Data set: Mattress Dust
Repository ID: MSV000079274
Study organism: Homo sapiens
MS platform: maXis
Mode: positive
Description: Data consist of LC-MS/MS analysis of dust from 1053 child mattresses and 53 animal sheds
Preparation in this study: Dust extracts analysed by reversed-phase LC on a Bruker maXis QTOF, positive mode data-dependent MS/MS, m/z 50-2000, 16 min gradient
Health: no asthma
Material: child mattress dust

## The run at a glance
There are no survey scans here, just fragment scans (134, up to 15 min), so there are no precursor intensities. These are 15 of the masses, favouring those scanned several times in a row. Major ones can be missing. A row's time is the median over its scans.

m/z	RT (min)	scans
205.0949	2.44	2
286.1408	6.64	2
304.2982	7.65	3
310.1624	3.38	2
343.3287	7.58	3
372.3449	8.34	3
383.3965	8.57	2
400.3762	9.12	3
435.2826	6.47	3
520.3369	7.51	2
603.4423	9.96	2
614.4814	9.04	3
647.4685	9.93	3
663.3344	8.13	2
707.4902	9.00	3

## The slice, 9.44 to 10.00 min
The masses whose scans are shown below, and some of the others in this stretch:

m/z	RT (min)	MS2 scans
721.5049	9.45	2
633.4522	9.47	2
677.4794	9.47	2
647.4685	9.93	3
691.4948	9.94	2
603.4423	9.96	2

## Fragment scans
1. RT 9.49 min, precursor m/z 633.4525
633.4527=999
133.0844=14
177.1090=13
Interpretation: C32H66NaO10+; most likely C32H66O10 as [M+Na]+. No structure assigned. (p = 0.91). Class: Organooxygen compounds. Another ion of the same compound would help confirm this.
Peaks: m/z 133.0844 C6H13O3+ | m/z 633.4527 C32H66NaO10+ precursor

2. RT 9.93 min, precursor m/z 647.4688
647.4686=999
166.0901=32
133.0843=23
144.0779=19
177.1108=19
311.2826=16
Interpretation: Tentative composition C33H68NaO10+. This scan alone may not settle the call. (p = 0.74).
Peaks: m/z 133.0843 C6H13O3+ | m/z 177.1108 C8H17O4+ | m/z 647.4686 C33H68NaO10+ precursor
Possible structures for C33H68O10 [M+Na]+ (probability): 15% CCCCCCCCCCCCCCCOCCOCCOCCOCCOCCOCCOCCOCCOCCO | 6% CCCCCCCCCCCCOCC(C)OCC(C)OCC(C)OCCOCCOCCOCCOCCOCCO | 5% CCCCCCCCCCCCCOCCOCCOCCOCCOCCOCCOCCOCCOCCOCC | 74% other

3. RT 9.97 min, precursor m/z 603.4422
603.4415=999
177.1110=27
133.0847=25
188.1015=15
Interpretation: Tentative composition C31H64NaO9+. This scan alone may not settle the call. (p = 0.73).
Possible structures for C31H64O9 [M+Na]+ (probability): 23% CCCCCCCCCCCCCCCOCCOCCOCCOCCOCCOCCOCCOCCO | 11% CCCCCCCCCCCCCOCCOCCOCCOCCOCCOCCOCCOCCOCC | 4% CCCCCCCCCCCCOCC(C)OCC(C)OCC(C)OCCOCCOCCOCCOCCO | 4% CCCCCCCCCCCCCOCC(C)OCC(C)OCCOCCOCCOCCOCCOCCO | 58% other

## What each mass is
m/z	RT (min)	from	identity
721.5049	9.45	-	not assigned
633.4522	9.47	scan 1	probably C32H66O10 [M+Na]+
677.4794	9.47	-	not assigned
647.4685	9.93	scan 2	tentatively C33H68NaO10+
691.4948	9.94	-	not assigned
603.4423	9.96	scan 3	tentatively C31H64NaO9+